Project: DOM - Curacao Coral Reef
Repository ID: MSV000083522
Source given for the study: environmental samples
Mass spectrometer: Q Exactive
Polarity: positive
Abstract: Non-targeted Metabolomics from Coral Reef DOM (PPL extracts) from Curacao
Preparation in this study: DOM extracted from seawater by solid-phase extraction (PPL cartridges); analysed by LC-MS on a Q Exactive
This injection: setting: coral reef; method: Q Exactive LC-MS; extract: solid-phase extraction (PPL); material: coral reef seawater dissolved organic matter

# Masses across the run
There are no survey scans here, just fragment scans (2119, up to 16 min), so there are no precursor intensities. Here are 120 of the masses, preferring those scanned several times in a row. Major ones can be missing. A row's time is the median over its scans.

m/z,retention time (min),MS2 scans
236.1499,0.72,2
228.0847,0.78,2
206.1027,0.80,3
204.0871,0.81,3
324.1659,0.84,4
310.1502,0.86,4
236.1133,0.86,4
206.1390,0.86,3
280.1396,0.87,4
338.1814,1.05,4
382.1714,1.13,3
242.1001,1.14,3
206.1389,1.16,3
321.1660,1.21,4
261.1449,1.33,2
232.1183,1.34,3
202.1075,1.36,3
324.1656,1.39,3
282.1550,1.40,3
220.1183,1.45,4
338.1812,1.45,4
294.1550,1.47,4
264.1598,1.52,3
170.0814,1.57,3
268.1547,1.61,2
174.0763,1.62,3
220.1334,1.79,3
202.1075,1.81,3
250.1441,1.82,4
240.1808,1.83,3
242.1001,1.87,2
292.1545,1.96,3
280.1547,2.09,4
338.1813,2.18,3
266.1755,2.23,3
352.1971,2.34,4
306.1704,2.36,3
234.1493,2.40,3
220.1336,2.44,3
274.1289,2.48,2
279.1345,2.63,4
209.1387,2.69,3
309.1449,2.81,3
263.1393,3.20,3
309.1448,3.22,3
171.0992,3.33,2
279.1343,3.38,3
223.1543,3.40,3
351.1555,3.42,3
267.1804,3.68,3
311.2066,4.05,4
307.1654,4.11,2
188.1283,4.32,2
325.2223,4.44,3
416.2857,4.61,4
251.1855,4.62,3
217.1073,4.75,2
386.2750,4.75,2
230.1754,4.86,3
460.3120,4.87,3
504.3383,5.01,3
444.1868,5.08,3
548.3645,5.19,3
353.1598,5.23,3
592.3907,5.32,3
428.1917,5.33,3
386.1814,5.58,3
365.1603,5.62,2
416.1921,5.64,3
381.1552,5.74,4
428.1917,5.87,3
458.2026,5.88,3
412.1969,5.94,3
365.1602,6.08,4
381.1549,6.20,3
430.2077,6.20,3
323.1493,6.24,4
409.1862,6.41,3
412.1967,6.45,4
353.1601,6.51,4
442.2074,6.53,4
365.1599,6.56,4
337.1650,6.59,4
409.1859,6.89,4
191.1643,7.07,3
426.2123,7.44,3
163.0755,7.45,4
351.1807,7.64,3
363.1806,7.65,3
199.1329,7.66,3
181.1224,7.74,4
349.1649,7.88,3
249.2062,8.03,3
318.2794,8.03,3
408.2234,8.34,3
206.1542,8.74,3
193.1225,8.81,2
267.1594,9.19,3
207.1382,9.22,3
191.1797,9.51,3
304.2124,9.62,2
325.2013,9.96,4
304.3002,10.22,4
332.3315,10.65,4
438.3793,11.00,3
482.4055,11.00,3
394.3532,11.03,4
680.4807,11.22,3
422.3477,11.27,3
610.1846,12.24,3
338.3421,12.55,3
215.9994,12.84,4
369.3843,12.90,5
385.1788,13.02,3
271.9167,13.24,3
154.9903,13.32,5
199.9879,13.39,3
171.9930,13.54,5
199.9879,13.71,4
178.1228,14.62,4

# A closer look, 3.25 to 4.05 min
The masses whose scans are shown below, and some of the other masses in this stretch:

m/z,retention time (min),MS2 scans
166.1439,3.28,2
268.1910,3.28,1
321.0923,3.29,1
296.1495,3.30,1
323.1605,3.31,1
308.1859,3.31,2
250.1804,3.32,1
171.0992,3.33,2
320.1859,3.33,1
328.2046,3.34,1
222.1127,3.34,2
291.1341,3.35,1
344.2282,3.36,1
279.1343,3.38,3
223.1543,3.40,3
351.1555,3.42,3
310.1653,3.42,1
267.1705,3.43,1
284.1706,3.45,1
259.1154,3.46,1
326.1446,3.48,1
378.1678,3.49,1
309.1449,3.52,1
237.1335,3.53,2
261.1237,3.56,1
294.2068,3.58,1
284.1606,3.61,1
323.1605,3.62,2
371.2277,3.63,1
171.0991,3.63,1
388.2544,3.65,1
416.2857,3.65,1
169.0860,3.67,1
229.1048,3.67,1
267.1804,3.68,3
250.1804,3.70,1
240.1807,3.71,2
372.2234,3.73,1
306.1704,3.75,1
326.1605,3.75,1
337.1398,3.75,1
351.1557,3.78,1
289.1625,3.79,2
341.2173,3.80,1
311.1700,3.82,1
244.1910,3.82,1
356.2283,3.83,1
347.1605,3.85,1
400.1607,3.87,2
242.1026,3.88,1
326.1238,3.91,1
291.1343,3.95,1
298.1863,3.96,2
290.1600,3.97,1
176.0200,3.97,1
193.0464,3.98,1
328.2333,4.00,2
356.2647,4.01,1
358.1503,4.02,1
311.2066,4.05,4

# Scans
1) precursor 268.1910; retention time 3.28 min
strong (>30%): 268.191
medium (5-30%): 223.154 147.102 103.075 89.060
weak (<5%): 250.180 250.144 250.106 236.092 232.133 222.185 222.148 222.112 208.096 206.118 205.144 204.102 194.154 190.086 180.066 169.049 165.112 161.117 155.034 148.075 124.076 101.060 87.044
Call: Best ion formula, uncertain: C15H26NO3+. (p = 0.71).
Peaks:
268.191 = C15H26NO3+ (precursor)
250.180 = C15H24NO2+ (loss of H2O)
222.185 = C14H24NO+ (loss of CH2O2)
222.148 = C13H20NO2+ (loss of C2H6O)
206.118 = C12H16NO2+
194.154 = C12H20NO+ (loss of C3H6O2)
161.117 = C8H17O3+ (loss of C7H9N)
147.102 = C7H15O3+ (loss of C8H11N)
124.076 = C7H10NO+ (loss of C8H16O2)
103.075 = C5H11O2+ (loss of C10H15NO)
101.060 = C5H9O2+ (loss of C10H17NO)
87.044 = C4H7O2+ (loss of C11H19NO)

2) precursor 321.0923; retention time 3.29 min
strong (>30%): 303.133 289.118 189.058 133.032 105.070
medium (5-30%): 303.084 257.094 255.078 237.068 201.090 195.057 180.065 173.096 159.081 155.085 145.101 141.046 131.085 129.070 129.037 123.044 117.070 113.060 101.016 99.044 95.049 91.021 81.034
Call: By mass alone: 131.085 C10H11+, 129.070 C10H9+, 123.044 C7H7O2+, 117.070 C9H9+, 113.060 C6H9O2+, 105.070 C8H9+, 99.044 C5H7O2+, 95.049 C6H7O+, 81.034 C5H5O+. No formula scored well. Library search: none.

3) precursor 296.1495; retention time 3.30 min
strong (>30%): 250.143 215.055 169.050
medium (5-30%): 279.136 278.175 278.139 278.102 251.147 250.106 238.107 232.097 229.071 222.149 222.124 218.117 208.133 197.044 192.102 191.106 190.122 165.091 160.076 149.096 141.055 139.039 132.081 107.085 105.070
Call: Neutral losses: H2O to 278.139, CH2O2 to 250.143. By mass alone: 169.050 C8H9O4+, 149.096 C10H13O+, 141.055 C7H9O3+, 139.039 C7H7O3+, 132.081 C9H10N+, 107.085 C8H11+, 105.070 C8H9+. No formula scored well. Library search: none.

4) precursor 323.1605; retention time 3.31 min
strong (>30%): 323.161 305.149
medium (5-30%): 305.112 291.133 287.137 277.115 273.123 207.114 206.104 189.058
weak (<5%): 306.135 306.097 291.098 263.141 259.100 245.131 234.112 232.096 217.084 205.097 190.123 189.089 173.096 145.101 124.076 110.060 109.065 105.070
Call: Best ion formula, uncertain: C16H23N2O5+. (p = 0.89).
Peaks:
323.161 = C16H23N2O5+ (precursor)
306.135 = C16H20NO5+ (loss of NH3)
305.149 = C16H21N2O4+ (loss of H2O)
291.133 = C15H19N2O4+ (loss of CH4O)
273.123 = C15H17N2O3+
234.112 = C13H16NO3+ (loss of C3H7NO2)
232.096 = C13H14NO3+ (loss of C3H9NO2)
207.114 = C11H15N2O2+ (loss of C5H8O3)
206.104 = C11H14N2O2+•
205.097 = C11H13N2O2+ (loss of C5H10O3)
190.123 = C12H16NO+ (loss of C4H7NO4)
173.096 = C12H13O+ (loss of C4H10N2O4)
145.101 = C11H13+ (loss of C5H10N2O5)
124.076 = C7H10NO+ (loss of C9H13NO4)
110.060 = C6H8NO+
109.065 = C7H9O+
105.070 = C8H9+

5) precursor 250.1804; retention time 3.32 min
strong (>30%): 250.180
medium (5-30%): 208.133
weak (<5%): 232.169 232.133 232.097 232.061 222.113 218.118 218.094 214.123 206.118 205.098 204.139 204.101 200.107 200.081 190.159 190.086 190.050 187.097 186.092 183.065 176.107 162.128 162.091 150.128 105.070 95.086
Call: Composition C15H24NO2+; not identified further.

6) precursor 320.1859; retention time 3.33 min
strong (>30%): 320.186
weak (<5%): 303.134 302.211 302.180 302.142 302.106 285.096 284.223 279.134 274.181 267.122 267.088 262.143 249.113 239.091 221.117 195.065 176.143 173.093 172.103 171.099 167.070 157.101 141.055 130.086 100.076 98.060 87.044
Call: Likely formula C18H25NO4 ([M+H]+, ion C18H26NO4+). (p = 0.71).
Peaks:
320.186 = C18H26NO4+ (precursor)
274.181 = C17H24NO2+ (loss of CH2O2)
262.143 = C15H20NO3+ (loss of C3H6O)
249.113 = C14H17O4+ (loss of C4H9N)
221.117 = C13H17O3+ (loss of C5H9NO)
195.065 = C10H11O4+ (loss of C8H15N)
176.143 = C12H18N+ (loss of C6H8O4)
167.070 = C9H11O3+ (loss of C9H15NO)
157.101 = C12H13+ (loss of C6H13NO4)
141.055 = C7H9O3+ (loss of C11H17NO)
130.086 = C6H12NO2+ (loss of C12H14O2)
100.076 = C5H10NO+
98.060 = C5H8NO+
87.044 = C4H7O2+

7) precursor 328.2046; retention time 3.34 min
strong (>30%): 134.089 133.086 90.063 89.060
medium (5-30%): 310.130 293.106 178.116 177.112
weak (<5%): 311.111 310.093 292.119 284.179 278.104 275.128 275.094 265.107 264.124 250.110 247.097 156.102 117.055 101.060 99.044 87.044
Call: Likely heptaethylene glycol, OCCOCCOCCOCCOCCOCCOCCO (C14H30O8, [M+H]+). (p = 0.88) Class: Organooxygen compounds. The selected precursor is its M+1 isotope peak.

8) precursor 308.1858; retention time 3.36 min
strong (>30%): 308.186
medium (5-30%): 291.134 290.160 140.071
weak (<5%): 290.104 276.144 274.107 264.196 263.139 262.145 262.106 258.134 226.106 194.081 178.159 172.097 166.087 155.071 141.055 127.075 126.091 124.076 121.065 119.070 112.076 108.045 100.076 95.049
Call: Best ion formula, uncertain: C17H26NO4+. (p = 0.72).
Peaks:
308.186 = C17H26NO4+ (precursor)
264.196 = C16H26NO2+ (loss of CO2)
262.145 = C15H20NO3+ (loss of C2H6O)
194.081 = C10H12NO3+ (loss of C7H14O)
178.159 = C12H20N+ (loss of C5H6O4)
172.097 = C8H14NO3+ (loss of C9H12O)
166.087 = C9H12NO2+ (loss of C8H14O2)
155.071 = C8H11O3+ (loss of C9H15NO)
141.055 = C7H9O3+ (loss of C10H17NO)
140.071 = C7H10NO2+ (loss of C10H16O2)
127.075 = C7H11O2+ (loss of C10H15NO2)
126.091 = C7H12NO+ (loss of C10H14O3)
124.076 = C7H10NO+ (loss of C10H16O3)
121.065 = C8H9O+ (loss of C9H17NO3)
119.070 = C5H11O3+ (loss of C12H15NO)
112.076 = C6H10NO+ (loss of C11H16O3)
108.045 = C6H6NO+
100.076 = C5H10NO+
95.049 = C6H7O+

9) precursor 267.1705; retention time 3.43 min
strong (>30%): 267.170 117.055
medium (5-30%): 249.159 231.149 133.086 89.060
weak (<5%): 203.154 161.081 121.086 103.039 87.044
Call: Composition C14H23N2O3+; not identified further. A better scan would help confirm this. (p = 0.94).
Peaks:
267.170 = C14H23N2O3+ (precursor)
249.159 = C14H21N2O2+ (loss of H2O)
231.149 = C14H19N2O+ (loss of 2 H2O)
117.055 = C5H9O3+ (loss of C9H14N2)

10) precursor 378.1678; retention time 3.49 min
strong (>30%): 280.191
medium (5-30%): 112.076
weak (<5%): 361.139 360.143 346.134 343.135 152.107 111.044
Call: Neutral losses: H3PO4 to 280.191. By mass alone: 112.076 C6H10NO+. No formula scored well. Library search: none.

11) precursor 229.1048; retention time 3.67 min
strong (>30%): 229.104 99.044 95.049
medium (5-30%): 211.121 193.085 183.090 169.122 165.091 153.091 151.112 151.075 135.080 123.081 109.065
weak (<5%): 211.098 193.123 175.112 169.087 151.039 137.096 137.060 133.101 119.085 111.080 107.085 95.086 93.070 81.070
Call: Best ion formula, uncertain: C9H18NaO5+. The call may need more than this one scan. (p = 0.68).
Peaks:
229.104 = C9H18NaO5+ (precursor)
153.091 = C9H13O2+
151.075 = C9H11O2+
137.096 = C9H13O+
137.060 = C8H9O2+
135.080 = C9H11O+
123.081 = C8H11O+
119.085 = C9H11+
111.080 = C7H11O+
109.065 = C7H9O+
107.085 = C8H11+
99.044 = C5H7O2+
95.086 = C7H11+
95.049 = C6H7O+
93.070 = C7H9+
81.070 = C6H9+

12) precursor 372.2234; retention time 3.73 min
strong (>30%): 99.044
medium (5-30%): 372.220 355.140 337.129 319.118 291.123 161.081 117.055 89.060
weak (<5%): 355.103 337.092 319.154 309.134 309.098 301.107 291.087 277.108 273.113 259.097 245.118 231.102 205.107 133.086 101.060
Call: Likely formula C15H30O9 ([M+NH4]+, ion C15H34NO9+). (p = 0.97). Class: Carboxylic acids and derivatives.
Peaks:
372.220 = C15H34NO9+ (precursor)
161.081 = C7H13O4+
133.086 = C6H13O3+
117.055 = C5H9O3+
101.060 = C5H9O2+
99.044 = C5H7O2+
89.060 = C4H9O2+

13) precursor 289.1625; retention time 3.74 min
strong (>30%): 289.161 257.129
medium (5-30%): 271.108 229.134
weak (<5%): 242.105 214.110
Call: Composition C12H26NaO6+; not identified further. This ion alone may not settle the call.

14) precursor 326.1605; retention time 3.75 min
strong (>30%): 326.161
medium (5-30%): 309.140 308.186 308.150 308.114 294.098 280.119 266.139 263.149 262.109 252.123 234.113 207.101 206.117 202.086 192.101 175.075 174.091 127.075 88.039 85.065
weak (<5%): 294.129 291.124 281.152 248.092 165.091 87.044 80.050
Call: Composition C16H24NO6+; not identified further. (p = 0.99).
Peaks:
326.161 = C16H24NO6+ (precursor)
308.150 = C16H22NO5+ (loss of H2O)
291.124 = C16H19O5+ (loss of H2O + NH3)
280.119 = C14H18NO5+ (loss of C2H6O)
266.139 = C14H20NO4+ (loss of C2H4O2)
252.123 = C13H18NO4+ (loss of C3H6O2)
248.092 = C13H14NO4+
234.113 = C13H16NO3+ (loss of C3H8O3)
207.101 = C12H15O3+ (loss of C4H9NO3)
206.117 = C12H16NO2+ (loss of C4H8O4)
192.101 = C11H14NO2+ (loss of C5H10O4)
175.075 = C11H11O2+ (loss of C5H13NO4)
174.091 = C11H12NO+ (loss of C5H12O5)
165.091 = C10H13O2+ (loss of C6H11NO4)
127.075 = C7H11O2+ (loss of C9H13NO4)
88.039 = C3H6NO2+
87.044 = C4H7O2+
85.065 = C5H9O+
80.050 = C5H6N+

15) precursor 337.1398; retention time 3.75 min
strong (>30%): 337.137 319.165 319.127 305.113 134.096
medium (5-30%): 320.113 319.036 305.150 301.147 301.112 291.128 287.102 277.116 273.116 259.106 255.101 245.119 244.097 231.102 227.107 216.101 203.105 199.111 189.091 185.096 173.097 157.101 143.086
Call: Neutral losses: NH3 to 320.113, CH4O to 305.113. By mass alone: 157.101 C12H13+, 143.086 C11H11+, 134.096 C9H12N+. No formula scored well. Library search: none.

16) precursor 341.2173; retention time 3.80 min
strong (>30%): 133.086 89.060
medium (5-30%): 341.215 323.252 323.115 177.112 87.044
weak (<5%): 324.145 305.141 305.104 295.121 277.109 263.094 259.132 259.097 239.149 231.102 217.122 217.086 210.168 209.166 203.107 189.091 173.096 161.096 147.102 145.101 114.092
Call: Likely formula C15H32O8 ([M+H]+, ion C15H33O8+). (p = 0.98).
Peaks:
341.215 = C15H33O8+ (precursor)
177.112 = C8H17O4+ (loss of C7H16O4)
147.102 = C7H15O3+ (loss of C8H18O5)
133.086 = C6H13O3+
89.060 = C4H9O2+
87.044 = C4H7O2+
Possible structures for C15H32O8 [M+H]+ (probability):
COCCOCCOCCOCCOCCOCCOCCO: 15%
something else: 85%

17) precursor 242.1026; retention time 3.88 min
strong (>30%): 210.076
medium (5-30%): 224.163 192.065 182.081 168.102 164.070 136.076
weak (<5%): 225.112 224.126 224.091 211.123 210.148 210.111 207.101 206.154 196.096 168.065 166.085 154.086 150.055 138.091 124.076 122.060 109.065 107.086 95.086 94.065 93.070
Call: Composition C11H16NO5+; not identified further. (p = 1.00).
Peaks:
210.076 = C10H12NO4+ (loss of CH4O)
192.065 = C10H10NO3+
182.081 = C9H12NO3+ (loss of C2H4O2)
168.102 = C9H14NO2+ (loss of C2H2O3)
164.070 = C9H10NO2+ (loss of C2H6O3)
136.076 = C8H10NO+ (loss of C3H6O4)
122.060 = C7H8NO+ (loss of C4H8O4)

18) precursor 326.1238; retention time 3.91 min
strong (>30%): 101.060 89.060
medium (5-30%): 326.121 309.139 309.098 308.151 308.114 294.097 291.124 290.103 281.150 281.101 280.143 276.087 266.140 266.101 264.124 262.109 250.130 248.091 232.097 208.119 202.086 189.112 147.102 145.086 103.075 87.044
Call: Best ion formula, uncertain: C15H20NO7+. (p = 0.81).
Peaks:
326.121 = C15H20NO7+ (precursor)
309.098 = C15H17O7+ (loss of NH3)
308.114 = C15H18NO6+ (loss of H2O)
294.097 = C14H16NO6+ (loss of CH4O)
290.103 = C15H16NO5+ (loss of 2 H2O)
281.101 = C14H17O6+ (loss of CH3NO)
276.087 = C14H14NO5+
264.124 = C14H18NO4+ (loss of CH2O3)
248.091 = C13H14NO4+ (loss of C2H6O3)
232.097 = C13H14NO3+ (loss of C2H6O4)
202.086 = C12H12NO2+ (loss of C3H8O5)
189.112 = C9H17O4+ (loss of C6H3NO3)
147.102 = C7H15O3+ (loss of C8H5NO4)
145.086 = C7H13O3+ (loss of C8H7NO4)
103.075 = C5H11O2+
101.060 = C5H9O2+
89.060 = C4H9O2+
87.044 = C4H7O2+

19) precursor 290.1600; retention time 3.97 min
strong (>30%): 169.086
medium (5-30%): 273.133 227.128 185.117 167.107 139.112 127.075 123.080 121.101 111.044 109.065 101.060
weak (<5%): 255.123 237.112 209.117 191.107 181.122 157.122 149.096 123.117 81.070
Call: Composition C13H24NO6+; not identified further. (p = 0.99).
Peaks:
273.133 = C13H21O6+ (loss of NH3)
255.123 = C13H19O5+ (loss of H2O + NH3)
227.128 = C12H19O4+ (loss of CH5NO2)
185.117 = C10H17O3+ (loss of C3H7NO3)
169.086 = C9H13O3+ (loss of C4H11NO3)
167.107 = C10H15O2+ (loss of C3H9NO4)
157.122 = C9H17O2+ (loss of C4H7NO4)
139.112 = C9H15O+ (loss of C4H9NO5)
127.075 = C7H11O2+ (loss of C6H13NO4)
123.080 = C8H11O+ (loss of C5H13NO5)
121.101 = C9H13+ (loss of C4H11NO6)
111.044 = C6H7O2+ (loss of C7H17NO4)
109.065 = C7H9O+ (loss of C6H15NO5)
101.060 = C5H9O2+ (loss of C8H15NO4)

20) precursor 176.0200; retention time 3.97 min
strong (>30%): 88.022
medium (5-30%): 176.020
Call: Composition C6H10NOS2+; not identified further. (p = 0.95).
Peaks:
176.020 = C6H10NOS2+ (precursor)
88.022 = C3H6NS+ (loss of C3H4OS)
Possible structures for C6H11NO2S2 [M+H-H2O]+ (probability):
3-(dimethylcarbamothioylsulfanyl)propanoic acid, CN(C)C(=S)SCCC(=O)O: 30%
something else: 70%

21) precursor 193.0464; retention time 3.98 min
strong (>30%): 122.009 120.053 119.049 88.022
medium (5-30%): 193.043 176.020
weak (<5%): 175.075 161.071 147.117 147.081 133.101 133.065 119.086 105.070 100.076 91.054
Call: Composition C6H13N2OS2+; not identified further. This ion alone may not settle the call. (p = 0.91).
Peaks:
176.020 = C6H10NOS2+ (loss of NH3)
122.009 = C3H8NS2+ (loss of C3H5NO)
88.022 = C3H6NS+ (loss of C3H7NOS)

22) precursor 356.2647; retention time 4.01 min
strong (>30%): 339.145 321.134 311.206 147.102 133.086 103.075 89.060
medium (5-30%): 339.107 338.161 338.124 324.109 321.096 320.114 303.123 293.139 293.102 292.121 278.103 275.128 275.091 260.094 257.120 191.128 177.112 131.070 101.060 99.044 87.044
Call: Likely formula C16H34O7 ([M+NH4]+, ion C16H38NO7+). (p = 0.90). Class: Organooxygen compounds.
Peaks:
311.206 = C14H31O7+ (loss of C2H7N)
191.128 = C9H19O4+
177.112 = C8H17O4+
147.102 = C7H15O3+
133.086 = C6H13O3+
131.070 = C6H11O3+
103.075 = C5H11O2+
101.060 = C5H9O2+
99.044 = C5H7O2+
89.060 = C4H9O2+
87.044 = C4H7O2+

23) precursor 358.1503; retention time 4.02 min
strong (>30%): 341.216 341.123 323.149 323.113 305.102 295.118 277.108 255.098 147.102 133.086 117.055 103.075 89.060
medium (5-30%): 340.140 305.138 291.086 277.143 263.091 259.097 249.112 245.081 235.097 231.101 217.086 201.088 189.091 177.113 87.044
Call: Composition C16H24NO8+; not identified further. (p = 1.00).
Peaks:
341.123 = C16H21O8+ (loss of NH3)
340.140 = C16H22NO7+ (loss of H2O)
323.113 = C16H19O7+ (loss of H2O + NH3)
305.102 = C16H17O6+ (loss of 2 H2O + NH3)
295.118 = C15H19O6+ (loss of CH5NO2)
291.086 = C15H15O6+
277.108 = C15H17O5+
263.091 = C14H15O5+
259.097 = C15H15O4+
249.112 = C14H17O4+ (loss of C2H7NO4)
245.081 = C14H13O4+
235.097 = C13H15O4+ (loss of C3H9NO4)
231.101 = C14H15O3+
217.086 = C13H13O3+
189.091 = C12H13O2+ (loss of C4H11NO6)
177.113 = C8H17O4+ (loss of C8H7NO4)
147.102 = C7H15O3+
133.086 = C6H13O3+
117.055 = C5H9O3+
103.075 = C5H11O2+
89.060 = C4H9O2+
87.044 = C4H7O2+

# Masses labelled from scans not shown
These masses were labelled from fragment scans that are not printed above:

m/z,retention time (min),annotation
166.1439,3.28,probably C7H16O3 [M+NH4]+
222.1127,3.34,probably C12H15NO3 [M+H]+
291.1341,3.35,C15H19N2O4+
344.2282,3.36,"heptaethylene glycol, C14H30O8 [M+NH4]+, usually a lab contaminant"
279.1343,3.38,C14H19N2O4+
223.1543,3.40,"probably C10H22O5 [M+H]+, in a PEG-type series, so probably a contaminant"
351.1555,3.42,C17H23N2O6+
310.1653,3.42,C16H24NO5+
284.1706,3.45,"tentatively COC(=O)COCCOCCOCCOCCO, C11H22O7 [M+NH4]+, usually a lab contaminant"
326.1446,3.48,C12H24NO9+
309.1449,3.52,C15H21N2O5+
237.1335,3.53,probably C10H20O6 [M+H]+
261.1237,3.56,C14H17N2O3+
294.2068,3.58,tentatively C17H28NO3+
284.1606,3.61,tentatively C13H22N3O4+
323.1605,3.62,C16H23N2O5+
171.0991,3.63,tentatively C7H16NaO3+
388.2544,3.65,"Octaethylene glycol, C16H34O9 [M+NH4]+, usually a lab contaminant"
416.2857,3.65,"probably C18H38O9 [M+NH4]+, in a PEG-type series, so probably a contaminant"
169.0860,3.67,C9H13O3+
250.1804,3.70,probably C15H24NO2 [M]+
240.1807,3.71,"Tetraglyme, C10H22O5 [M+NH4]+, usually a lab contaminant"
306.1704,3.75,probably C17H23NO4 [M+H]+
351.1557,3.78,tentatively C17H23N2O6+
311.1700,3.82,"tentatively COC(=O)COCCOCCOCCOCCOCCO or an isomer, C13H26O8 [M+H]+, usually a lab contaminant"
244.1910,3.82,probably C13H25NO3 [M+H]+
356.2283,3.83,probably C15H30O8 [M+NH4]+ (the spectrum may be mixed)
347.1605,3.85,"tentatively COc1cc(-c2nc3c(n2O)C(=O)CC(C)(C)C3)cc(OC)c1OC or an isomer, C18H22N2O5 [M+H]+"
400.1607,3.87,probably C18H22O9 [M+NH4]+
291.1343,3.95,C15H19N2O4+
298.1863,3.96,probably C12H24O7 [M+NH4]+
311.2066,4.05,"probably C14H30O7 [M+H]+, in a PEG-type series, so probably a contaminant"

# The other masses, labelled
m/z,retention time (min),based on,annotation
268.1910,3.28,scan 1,tentatively C15H26NO3+
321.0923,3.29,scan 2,no label
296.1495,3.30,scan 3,no label
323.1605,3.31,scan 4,tentatively C16H23N2O5+
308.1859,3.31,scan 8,tentatively C17H26NO4+
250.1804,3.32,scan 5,probably C15H24NO2+
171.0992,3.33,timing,probably [M+Na]+ of the molecule that gives 166.1439 (C7H16O3)
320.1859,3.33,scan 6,probably C18H25NO4 [M+H]+
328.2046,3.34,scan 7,perhaps an isotope peak of C14H31O8+
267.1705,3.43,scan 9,probably C14H23N2O3+
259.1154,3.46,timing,probably [M+Na]+ of the molecule that gives 237.1335 (C10H20O6)
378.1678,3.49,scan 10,no label
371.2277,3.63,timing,"probably [M+H]+ of the molecule that gives 388.2544 (Octaethylene glycol), usually a lab contaminant"
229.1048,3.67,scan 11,tentatively C9H18NaO5+
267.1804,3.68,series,"probably a PEG-type polymer or detergent, one of a series with steps of C2H4O"
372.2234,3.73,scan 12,probably C15H30O9 [M+NH4]+
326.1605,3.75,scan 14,C16H24NO6+
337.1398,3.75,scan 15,no label
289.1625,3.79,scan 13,probably C12H26NaO6+
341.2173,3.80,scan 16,"probably C15H32O8 [M+H]+, in a PEG-type series, so probably a contaminant"
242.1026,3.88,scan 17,C11H16NO5+
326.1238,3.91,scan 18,tentatively C15H20NO7+
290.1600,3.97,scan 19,C13H24NO6+
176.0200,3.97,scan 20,C6H10NOS2+
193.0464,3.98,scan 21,probably C6H13N2OS2+
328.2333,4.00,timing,"probably [M+NH4]+ of the molecule that gives 311.2066 (C14H30O7), in a PEG-type series, so probably a contaminant"
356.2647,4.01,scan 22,probably C16H34O7 [M+NH4]+
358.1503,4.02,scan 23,C16H24NO8+

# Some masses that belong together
- At 3.28 min, 2 masses probably come from one molecule, C7H16O3: 166.1439 [M+NH4]+ and 171.0992 [M+Na]+.
- At 3.53 min, 2 masses probably come from one molecule, C10H20O6: 237.1335 [M+H]+ and 259.1154 [M+Na]+.
- At 3.65 min, 2 masses probably come from one molecule, Octaethylene glycol (C16H34O9), usually a lab contaminant: 388.2544 [M+NH4]+ and 371.2277 [M+H]+.
- At 4.05 min, 2 masses probably come from one molecule, C14H30O7, in a PEG-type series, so probably a contaminant: 311.2066 [M+H]+ and 328.2333 [M+NH4]+.